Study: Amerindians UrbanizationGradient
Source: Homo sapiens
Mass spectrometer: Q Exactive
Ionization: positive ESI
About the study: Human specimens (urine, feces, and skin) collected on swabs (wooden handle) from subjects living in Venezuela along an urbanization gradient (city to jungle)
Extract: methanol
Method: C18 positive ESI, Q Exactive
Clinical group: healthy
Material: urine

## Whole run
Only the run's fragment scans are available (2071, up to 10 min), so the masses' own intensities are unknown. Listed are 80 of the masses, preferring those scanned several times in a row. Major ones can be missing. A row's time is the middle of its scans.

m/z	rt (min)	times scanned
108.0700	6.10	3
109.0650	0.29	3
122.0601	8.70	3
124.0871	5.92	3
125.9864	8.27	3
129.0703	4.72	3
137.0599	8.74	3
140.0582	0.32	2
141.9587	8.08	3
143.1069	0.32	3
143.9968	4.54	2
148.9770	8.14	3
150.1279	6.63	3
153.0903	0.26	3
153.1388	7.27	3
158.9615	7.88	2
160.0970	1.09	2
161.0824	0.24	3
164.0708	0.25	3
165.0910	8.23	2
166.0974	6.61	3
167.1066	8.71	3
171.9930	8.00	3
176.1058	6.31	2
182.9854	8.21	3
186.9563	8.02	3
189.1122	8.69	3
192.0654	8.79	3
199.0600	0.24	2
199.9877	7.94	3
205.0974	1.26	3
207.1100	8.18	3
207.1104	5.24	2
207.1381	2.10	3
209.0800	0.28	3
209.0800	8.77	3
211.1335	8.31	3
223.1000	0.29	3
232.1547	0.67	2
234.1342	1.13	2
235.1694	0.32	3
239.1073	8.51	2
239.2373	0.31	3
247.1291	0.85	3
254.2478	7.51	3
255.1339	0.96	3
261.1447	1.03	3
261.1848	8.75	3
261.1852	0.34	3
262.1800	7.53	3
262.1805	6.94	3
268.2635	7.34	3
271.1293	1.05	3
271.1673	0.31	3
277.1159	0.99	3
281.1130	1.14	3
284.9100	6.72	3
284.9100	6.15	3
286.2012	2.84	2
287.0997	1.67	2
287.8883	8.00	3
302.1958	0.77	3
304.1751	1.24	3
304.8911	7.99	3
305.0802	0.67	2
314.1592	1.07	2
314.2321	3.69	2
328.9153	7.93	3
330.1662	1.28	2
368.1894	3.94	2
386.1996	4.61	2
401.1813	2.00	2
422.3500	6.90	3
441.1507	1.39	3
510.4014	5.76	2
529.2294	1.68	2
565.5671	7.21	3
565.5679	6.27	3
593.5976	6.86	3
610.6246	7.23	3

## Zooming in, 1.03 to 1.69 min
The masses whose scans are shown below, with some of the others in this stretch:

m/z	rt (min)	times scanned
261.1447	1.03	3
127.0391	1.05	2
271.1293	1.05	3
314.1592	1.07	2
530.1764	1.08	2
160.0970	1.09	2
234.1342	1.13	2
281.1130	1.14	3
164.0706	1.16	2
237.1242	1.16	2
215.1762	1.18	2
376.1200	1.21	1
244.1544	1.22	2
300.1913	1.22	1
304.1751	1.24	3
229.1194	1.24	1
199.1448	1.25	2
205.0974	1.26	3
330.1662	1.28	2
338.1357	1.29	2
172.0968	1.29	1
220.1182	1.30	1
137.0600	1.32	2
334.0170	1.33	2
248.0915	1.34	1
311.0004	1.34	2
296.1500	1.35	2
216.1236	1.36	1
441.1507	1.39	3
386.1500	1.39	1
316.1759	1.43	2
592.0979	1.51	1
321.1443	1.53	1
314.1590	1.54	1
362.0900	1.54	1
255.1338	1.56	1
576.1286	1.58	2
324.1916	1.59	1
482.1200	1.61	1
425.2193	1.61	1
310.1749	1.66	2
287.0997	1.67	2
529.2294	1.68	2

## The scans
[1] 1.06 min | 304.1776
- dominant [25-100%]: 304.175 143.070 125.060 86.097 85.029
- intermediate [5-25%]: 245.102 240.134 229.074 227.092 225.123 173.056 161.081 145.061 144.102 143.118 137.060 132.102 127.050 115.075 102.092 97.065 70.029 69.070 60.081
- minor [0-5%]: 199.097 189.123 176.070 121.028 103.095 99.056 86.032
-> A weak lead: CAR 7:1;O2, C14H25NO6, [M+H]+.
Peaks:
- 304.175: C14H26NO6+ (precursor)
- 245.102: C11H17O6+ (loss of C3H9N)
- 227.092: C11H15O5+
- 199.097: C10H15O4+ (loss of C4H11NO2)
- 161.081: C7H13O4+ (loss of C7H13NO2)
- 144.102: C7H14NO2+ (loss of C7H12O4)
- 143.070: C7H11O3+ (loss of C7H15NO3)
- 137.060: C8H9O2+
- 132.102: C6H14NO2+ (loss of C8H12O4)
- 125.060: C7H9O2+ (loss of C7H17NO4)
- 121.028: C7H5O2+
- 115.075: C6H11O2+ (loss of C8H15NO4)
- 102.092: C5H12NO+
- 97.065: C6H9O+
- 86.097: C5H12N+
- 85.029: C4H5O2+
- 70.029: C3H4NO+
- 69.070: C5H9+
- 60.081: C3H10N+

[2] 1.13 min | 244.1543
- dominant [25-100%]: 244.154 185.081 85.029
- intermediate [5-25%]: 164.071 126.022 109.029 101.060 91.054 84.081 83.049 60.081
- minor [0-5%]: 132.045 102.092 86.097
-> [M+H]+ of CAR 5:1, C12H21NO4 (rule-based lipid annotation). Double-bond position and branching are not determined.
Peaks:
- 244.154: C12H22NO4+ (precursor)
- 185.081: C9H13O4+ (loss of C3H9N)
- 164.071: C9H10NO2+
- 109.029: C6H5O2+
- 101.060: C5H9O2+ (loss of C7H13NO2)
- 91.054: C7H7+
- 86.097: C5H12N+ (loss of C7H10O4)
- 85.029: C4H5O2+ (loss of C8H17NO2)
- 84.081: C5H10N+ (loss of C7H12O4)
- 83.049: C5H7O+ (loss of C7H15NO3)
- 60.081: C3H10N+ (loss of C9H12O4)

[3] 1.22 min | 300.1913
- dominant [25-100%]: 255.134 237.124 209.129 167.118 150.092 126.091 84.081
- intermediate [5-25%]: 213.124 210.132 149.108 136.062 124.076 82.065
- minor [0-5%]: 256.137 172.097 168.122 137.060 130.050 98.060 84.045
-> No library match. Tentative formulas, best first: C14H26N3O4+ 0.29. Losses from the precursor: C2H7N to 255.134, C3H9NO2 to 209.129. Small ions: 167.118 C9H15N2O+, 150.092 C9H12NO+, 149.108 C9H13N2+, 126.091 C7H12NO+, 124.076 C7H10NO+, 84.081 C5H10N+, 82.065 C5H8N+.

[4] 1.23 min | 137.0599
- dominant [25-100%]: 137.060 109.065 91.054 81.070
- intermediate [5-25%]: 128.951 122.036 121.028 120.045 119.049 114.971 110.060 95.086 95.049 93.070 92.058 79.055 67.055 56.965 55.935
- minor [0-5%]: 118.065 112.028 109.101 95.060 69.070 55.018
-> Ion formula C8H9O2+; adduct and structure open. May be an in-source fragment.
Peaks:
- 137.060: C8H9O2+ (precursor)
- 121.028: C7H5O2+ (loss of CH4)
- 119.049: C8H7O+ (loss of H2O)
- 109.065: C7H9O+ (loss of CO)
- 95.049: C6H7O+ (loss of C2H2O)
- 93.070: C7H9+ (loss of CO2)
- 91.054: C7H7+ (loss of CH2O2)
- 81.070: C6H9+ (loss of C2O2)
- 79.055: C6H7+ (loss of C2H2O2)
- 67.055: C5H7+ (loss of C3H2O2)

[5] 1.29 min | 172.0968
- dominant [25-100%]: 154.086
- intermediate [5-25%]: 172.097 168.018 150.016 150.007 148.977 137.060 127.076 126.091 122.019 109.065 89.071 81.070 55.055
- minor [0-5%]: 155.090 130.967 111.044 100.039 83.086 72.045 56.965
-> Ion formula C8H14NO3+; adduct and structure open.
Peaks:
- 172.097: C8H14NO3+ (precursor)
- 154.086: C8H12NO2+ (loss of H2O)
- 137.060: C8H9O2+ (loss of H2O + NH3)
- 127.076: C7H11O2+ (loss of CH3NO)
- 126.091: C7H12NO+ (loss of CH2O2)
- 109.065: C7H9O+ (loss of CH5NO2)
- 100.039: C4H6NO2+ (loss of C4H8O)
- 81.070: C6H9+ (loss of C2H5NO3)
- 72.045: C3H6NO+ (loss of C5H8O2)
- 55.055: C4H7+ (loss of C4H7NO3)

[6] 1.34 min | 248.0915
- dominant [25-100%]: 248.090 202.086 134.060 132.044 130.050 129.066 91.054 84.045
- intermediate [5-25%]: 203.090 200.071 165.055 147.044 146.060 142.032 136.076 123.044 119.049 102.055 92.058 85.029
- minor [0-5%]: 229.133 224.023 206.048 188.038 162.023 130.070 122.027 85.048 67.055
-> Likely formula C13H13NO4 ([M+H]+, ion C13H14NO4+).
Peaks:
- 248.090: C13H14NO4+ (precursor)
- 202.086: C12H12NO2+ (loss of CH2O2)
- 200.071: C12H10NO2+ (loss of CH4O2)
- 165.055: C9H9O3+ (loss of C4H5NO)
- 147.044: C9H7O2+ (loss of C4H7NO2)
- 146.060: C9H8NO+ (loss of C4H6O3)
- 136.076: C8H10NO+ (loss of C5H4O3)
- 134.060: C8H8NO+ (loss of C5H6O3)
- 132.044: C8H6NO+ (loss of C5H8O3)
- 130.050: C5H8NO3+ (loss of C8H6O)
- 123.044: C7H7O2+ (loss of C6H7NO2)
- 119.049: C8H7O+ (loss of C5H7NO3)
- 102.055: C4H8NO2+ (loss of C9H6O2)
- 91.054: C7H7+ (loss of C6H7NO4)
- 85.029: C4H5O2+ (loss of C9H9NO2)
- 84.045: C4H6NO+ (loss of C9H8O3)
Structure candidates for C13H13NO4 [M+H]+, most likely first:
- 2-(but-3-ynoylamino)-3-(4-hydroxyphenyl)propanoic acid, C#CCC(=O)NC(Cc1ccc(O)cc1)C(=O)O: 48%
- none of these: 52%

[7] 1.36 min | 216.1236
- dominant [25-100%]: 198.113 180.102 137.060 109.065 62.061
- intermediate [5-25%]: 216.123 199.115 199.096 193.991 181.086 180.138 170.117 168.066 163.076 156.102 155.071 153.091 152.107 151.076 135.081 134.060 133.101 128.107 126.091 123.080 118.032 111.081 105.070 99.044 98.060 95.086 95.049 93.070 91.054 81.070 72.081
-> Ion formula C10H18NO4+; adduct and structure open.
Peaks:
- 216.123: C10H18NO4+ (precursor)
- 199.096: C10H15O4+ (loss of NH3)
- 198.113: C10H16NO3+ (loss of H2O)
- 181.086: C10H13O3+ (loss of H2O + NH3)
- 180.102: C10H14NO2+ (loss of 2 H2O)
- 170.117: C9H16NO2+ (loss of CH2O2)
- 168.066: C8H10NO3+
- 163.076: C10H11O2+ (loss of 2 H2O + NH3)
- 156.102: C8H14NO2+ (loss of C2H4O2)
- 155.071: C8H11O3+ (loss of C2H7NO)
- 153.091: C9H13O2+ (loss of CH5NO2)
- 152.107: C9H14NO+ (loss of CH2O2 + H2O)
- 151.076: C9H11O2+
- 137.060: C8H9O2+
- 135.081: C9H11O+
- 134.060: C8H8NO+
- 128.107: C7H14NO+ (loss of C3H4O3)
- 126.091: C7H12NO+ (loss of C3H6O3)
- 123.080: C8H11O+ (loss of C2H7NO3)
- 111.081: C7H11O+ (loss of C3H7NO3)
- 109.065: C7H9O+ (loss of C3H9NO3)
- 105.070: C8H9+
- 99.044: C5H7O2+ (loss of C5H11NO2)
- 98.060: C5H8NO+ (loss of C5H10O3)
- 95.086: C7H11+ (loss of C3H7NO4)
- 95.049: C6H7O+ (loss of C4H11NO3)
- 93.070: C7H9+ (loss of C3H9NO4)
- 91.054: C7H7+
- 81.070: C6H9+ (loss of C4H9NO4)
- 72.081: C4H10N+ (loss of C6H8O4)
- 62.061: C2H8NO+ (loss of C8H10O3)

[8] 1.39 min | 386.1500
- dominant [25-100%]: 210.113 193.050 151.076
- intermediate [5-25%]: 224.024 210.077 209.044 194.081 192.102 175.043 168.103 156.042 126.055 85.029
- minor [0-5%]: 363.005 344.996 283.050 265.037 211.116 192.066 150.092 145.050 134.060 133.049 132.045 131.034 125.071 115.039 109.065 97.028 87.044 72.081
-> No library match. No formula scored well. Small ions: 168.103 C9H14NO2+, 126.055 C6H8NO2+, 85.029 C4H5O2+.

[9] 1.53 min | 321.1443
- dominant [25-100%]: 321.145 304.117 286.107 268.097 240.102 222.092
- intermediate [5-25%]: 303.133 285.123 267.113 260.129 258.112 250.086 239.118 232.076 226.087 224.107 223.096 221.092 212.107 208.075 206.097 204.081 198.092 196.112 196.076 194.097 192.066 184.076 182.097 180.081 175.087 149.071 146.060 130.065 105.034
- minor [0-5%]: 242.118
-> Likely formula C16H20N2O5 ([M+H]+, ion C16H21N2O5+).
Peaks:
- 321.145: C16H21N2O5+ (precursor)
- 303.133: C16H19N2O4+ (loss of H2O)
- 286.107: C16H16NO4+ (loss of H2O + NH3)
- 285.123: C16H17N2O3+ (loss of 2 H2O)
- 268.097: C16H14NO3+ (loss of 2 H2O + NH3)
- 267.113: C16H15N2O2+ (loss of 3 H2O)
- 260.129: C15H18NO3+ (loss of CH3NO2)
- 258.112: C15H16NO3+ (loss of CH5NO2)
- 250.086: C16H12NO2+
- 242.118: C15H16NO2+ (loss of CH5NO3)
- 240.102: C15H14NO2+
- 239.118: C15H15N2O+
- 232.076: C16H10NO+
- 226.087: C14H12NO2+
- 224.107: C15H14NO+
- 222.092: C15H12NO+
- 221.092: C11H13N2O3+ (loss of C5H8O2)
- 212.107: C14H14NO+ (loss of C2H7NO4)
- 208.075: C14H10NO+
- 206.097: C15H12N+
- 204.081: C15H10N+
- 198.092: C13H12NO+ (loss of C3H9NO4)
- 196.112: C14H14N+ (loss of C2H7NO5)
- 196.076: C13H10NO+
- 194.097: C14H12N+
- 192.066: C10H10NO3+ (loss of C6H11NO2)
- 184.076: C12H10NO+ (loss of C4H11NO4)
- 182.097: C13H12N+ (loss of C3H9NO5)
- 180.081: C13H10N+
- 175.087: C10H11N2O+ (loss of C6H10O4)
- 149.071: C8H9N2O+ (loss of C8H12O4)
- 146.060: C9H8NO+ (loss of C7H13NO4)
- 130.065: C9H8N+ (loss of C7H13NO5)
- 105.034: C7H5O+

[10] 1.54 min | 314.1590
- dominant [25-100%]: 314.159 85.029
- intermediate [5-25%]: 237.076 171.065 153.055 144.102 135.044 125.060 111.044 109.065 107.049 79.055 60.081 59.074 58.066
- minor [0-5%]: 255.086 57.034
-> A weak lead: CAR 8:3;O2, C15H23NO6, [M+H]+.
Peaks:
- 314.159: C15H24NO6+ (precursor)
- 255.086: C12H15O6+ (loss of C3H9N)
- 237.076: C12H13O5+
- 171.065: C8H11O4+ (loss of C7H13NO2)
- 153.055: C8H9O3+ (loss of C7H15NO3)
- 144.102: C7H14NO2+ (loss of C8H10O4)
- 135.044: C8H7O2+ (loss of C7H17NO4)
- 125.060: C7H9O2+ (loss of C8H15NO4)
- 111.044: C6H7O2+
- 109.065: C7H9O+
- 107.049: C7H7O+
- 85.029: C4H5O2+
- 79.055: C6H7+
- 60.081: C3H10N+
- 58.066: C3H8N+
- 57.034: C3H5O+

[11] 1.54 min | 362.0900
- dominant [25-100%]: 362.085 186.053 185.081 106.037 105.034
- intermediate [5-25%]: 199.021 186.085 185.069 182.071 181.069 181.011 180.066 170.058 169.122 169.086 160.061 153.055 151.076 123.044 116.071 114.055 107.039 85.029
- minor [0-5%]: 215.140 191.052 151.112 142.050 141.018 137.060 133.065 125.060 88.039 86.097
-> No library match. Tentative formulas, best first: C16H17N3O5P+ 0.69. Top candidate: [M+H]+ of C16H16N3O5P. Under C16H17N3O5P+: peaks explained: 182.071 C11H8N3+, 151.076 C9H11O2+, 137.060 C8H9O2+, 133.065 C9H9O+, 123.044 C7H7O2+, 116.071 C5H10NO2+, 114.055 C5H8NO2+, 105.034 C7H5O+, 85.029 C4H5O2+.

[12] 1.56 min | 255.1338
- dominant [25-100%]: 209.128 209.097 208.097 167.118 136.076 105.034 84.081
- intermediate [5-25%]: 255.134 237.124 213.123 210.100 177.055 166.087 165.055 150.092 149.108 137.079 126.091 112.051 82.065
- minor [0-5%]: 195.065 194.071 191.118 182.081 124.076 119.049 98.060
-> Likely formula C12H18N2O4 ([M+H]+, ion C12H19N2O4+).
Peaks:
- 255.134: C12H19N2O4+ (precursor)
- 237.124: C12H17N2O3+ (loss of H2O)
- 213.123: C10H17N2O3+ (loss of C2H2O)
- 208.097: C11H14NO3+ (loss of CH5NO)
- 177.055: C10H9O3+
- 167.118: C9H15N2O+ (loss of C3H4O3)
- 166.087: C9H12NO2+ (loss of C3H7NO2)
- 165.055: C9H9O3+ (loss of C3H10N2O)
- 150.092: C9H12NO+ (loss of C3H7NO3)
- 149.108: C9H13N2+ (loss of C3H6O4)
- 136.076: C8H10NO+ (loss of C4H9NO3)
- 126.091: C7H12NO+ (loss of C5H7NO3)
- 124.076: C7H10NO+ (loss of C5H9NO3)
- 105.034: C7H5O+ (loss of C5H14N2O3)
- 98.060: C5H8NO+ (loss of C7H11NO3)
- 84.081: C5H10N+ (loss of C7H9NO4)
- 82.065: C5H8N+ (loss of C7H11NO4)
Structure candidates for C12H18N2O4 [M+H]+, most likely first:
- CC#CC(=O)NCCCCC(NC(C)=O)C(=O)O (in silico): 12%
- 2-acetamido-6-(5-oxo-2H-pyrrol-1-yl)hexanoic acid, CC(=O)NC(CCCCN1CC=CC1=O)C(=O)O: 9%
- none of these: 79%

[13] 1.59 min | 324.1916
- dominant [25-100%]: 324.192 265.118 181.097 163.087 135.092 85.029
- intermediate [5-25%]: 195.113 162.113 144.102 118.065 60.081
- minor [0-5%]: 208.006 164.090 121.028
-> Best ion formula, uncertain: C16H26N3O4+.
Peaks:
- 324.192: C16H26N3O4+ (precursor)
- 265.118: C13H17N2O4+ (loss of C3H9N)
- 195.113: C10H15N2O2+ (loss of C6H11NO2)
- 181.097: C9H13N2O2+ (loss of C7H13NO2)
- 163.087: C9H11N2O+ (loss of C7H15NO3)
- 162.113: C7H16NO3+ (loss of C9H10N2O)
- 144.102: C7H14NO2+ (loss of C9H12N2O2)
- 135.092: C8H11N2+ (loss of C8H15NO4)
- 121.028: C7H5O2+
- 118.065: C8H8N+
- 85.029: C4H5O2+
- 60.081: C3H10N+

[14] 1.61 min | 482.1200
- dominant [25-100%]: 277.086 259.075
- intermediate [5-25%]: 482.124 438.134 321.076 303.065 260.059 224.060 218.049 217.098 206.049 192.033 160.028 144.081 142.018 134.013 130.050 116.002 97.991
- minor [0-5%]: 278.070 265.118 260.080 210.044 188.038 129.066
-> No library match. Tentative formulas, best first: C21H25NO10P+ 0.18. Small ions: 144.081 C10H10N+, 130.050 C5H8NO3+.

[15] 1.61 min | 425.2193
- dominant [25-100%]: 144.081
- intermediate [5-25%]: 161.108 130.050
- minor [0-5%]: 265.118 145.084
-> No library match. Tentative formulas, best first: C23H29N4O4+ 0.33. Small ions: 161.108 C10H13N2+, 144.081 C10H10N+, 130.050 C5H8NO3+.

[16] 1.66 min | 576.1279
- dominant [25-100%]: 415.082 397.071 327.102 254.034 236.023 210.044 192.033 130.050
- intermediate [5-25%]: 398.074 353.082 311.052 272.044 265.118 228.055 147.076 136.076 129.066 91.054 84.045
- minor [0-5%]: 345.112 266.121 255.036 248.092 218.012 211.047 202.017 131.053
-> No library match. No formula scored well. Small ions: 147.076 C5H11N2O3+, 130.050 C5H8NO3+, 129.066 C5H9N2O2+, 91.054 C7H7+, 84.045 C4H6NO+.

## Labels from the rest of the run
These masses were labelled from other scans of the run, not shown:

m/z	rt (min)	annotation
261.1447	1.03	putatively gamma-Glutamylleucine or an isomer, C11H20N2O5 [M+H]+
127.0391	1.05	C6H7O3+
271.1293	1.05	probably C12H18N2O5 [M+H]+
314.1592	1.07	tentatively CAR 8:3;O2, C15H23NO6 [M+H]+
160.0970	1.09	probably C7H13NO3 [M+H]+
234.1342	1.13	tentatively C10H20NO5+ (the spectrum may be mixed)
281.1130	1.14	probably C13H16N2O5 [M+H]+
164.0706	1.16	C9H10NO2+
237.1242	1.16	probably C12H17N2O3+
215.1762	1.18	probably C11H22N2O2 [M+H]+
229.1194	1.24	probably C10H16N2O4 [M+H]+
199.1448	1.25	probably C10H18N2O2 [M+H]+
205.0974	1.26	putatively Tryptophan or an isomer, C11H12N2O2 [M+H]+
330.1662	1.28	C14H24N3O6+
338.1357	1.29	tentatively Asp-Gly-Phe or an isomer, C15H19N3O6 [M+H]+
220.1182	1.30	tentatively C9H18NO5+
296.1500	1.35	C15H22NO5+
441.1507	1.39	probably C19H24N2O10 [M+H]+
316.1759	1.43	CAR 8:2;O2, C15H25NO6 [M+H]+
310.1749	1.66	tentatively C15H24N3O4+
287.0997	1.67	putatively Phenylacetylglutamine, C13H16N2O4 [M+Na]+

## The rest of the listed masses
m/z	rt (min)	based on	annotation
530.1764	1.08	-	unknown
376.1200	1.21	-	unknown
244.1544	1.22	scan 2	CAR 5:1, C12H21NO4 [M+H]+
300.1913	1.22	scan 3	unknown
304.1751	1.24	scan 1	tentatively CAR 7:1;O2, C14H25NO6 [M+H]+
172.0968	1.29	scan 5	C8H14NO3+
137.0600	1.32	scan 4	C8H9O2+
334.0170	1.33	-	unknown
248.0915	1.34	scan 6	probably C13H13NO4 [M+H]+
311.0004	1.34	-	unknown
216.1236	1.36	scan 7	C10H18NO4+
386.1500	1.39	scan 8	unknown
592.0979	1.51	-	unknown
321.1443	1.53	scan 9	probably C16H20N2O5 [M+H]+
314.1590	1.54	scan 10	tentatively CAR 8:3;O2, C15H23NO6 [M+H]+
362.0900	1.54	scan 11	unknown
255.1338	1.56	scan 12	probably C12H18N2O4 [M+H]+
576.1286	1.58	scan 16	unknown
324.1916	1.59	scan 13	tentatively C16H26N3O4+
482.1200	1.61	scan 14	unknown
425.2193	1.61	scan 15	unknown
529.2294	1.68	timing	probably [2M+H]+ of the molecule that gives 287.0997 (putatively Phenylacetylglutamine)

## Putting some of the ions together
- At 1.67 min, 2 masses probably come from one molecule, putatively Phenylacetylglutamine (C13H16N2O4): 287.0997 [M+Na]+ and 529.2294 [2M+H]+.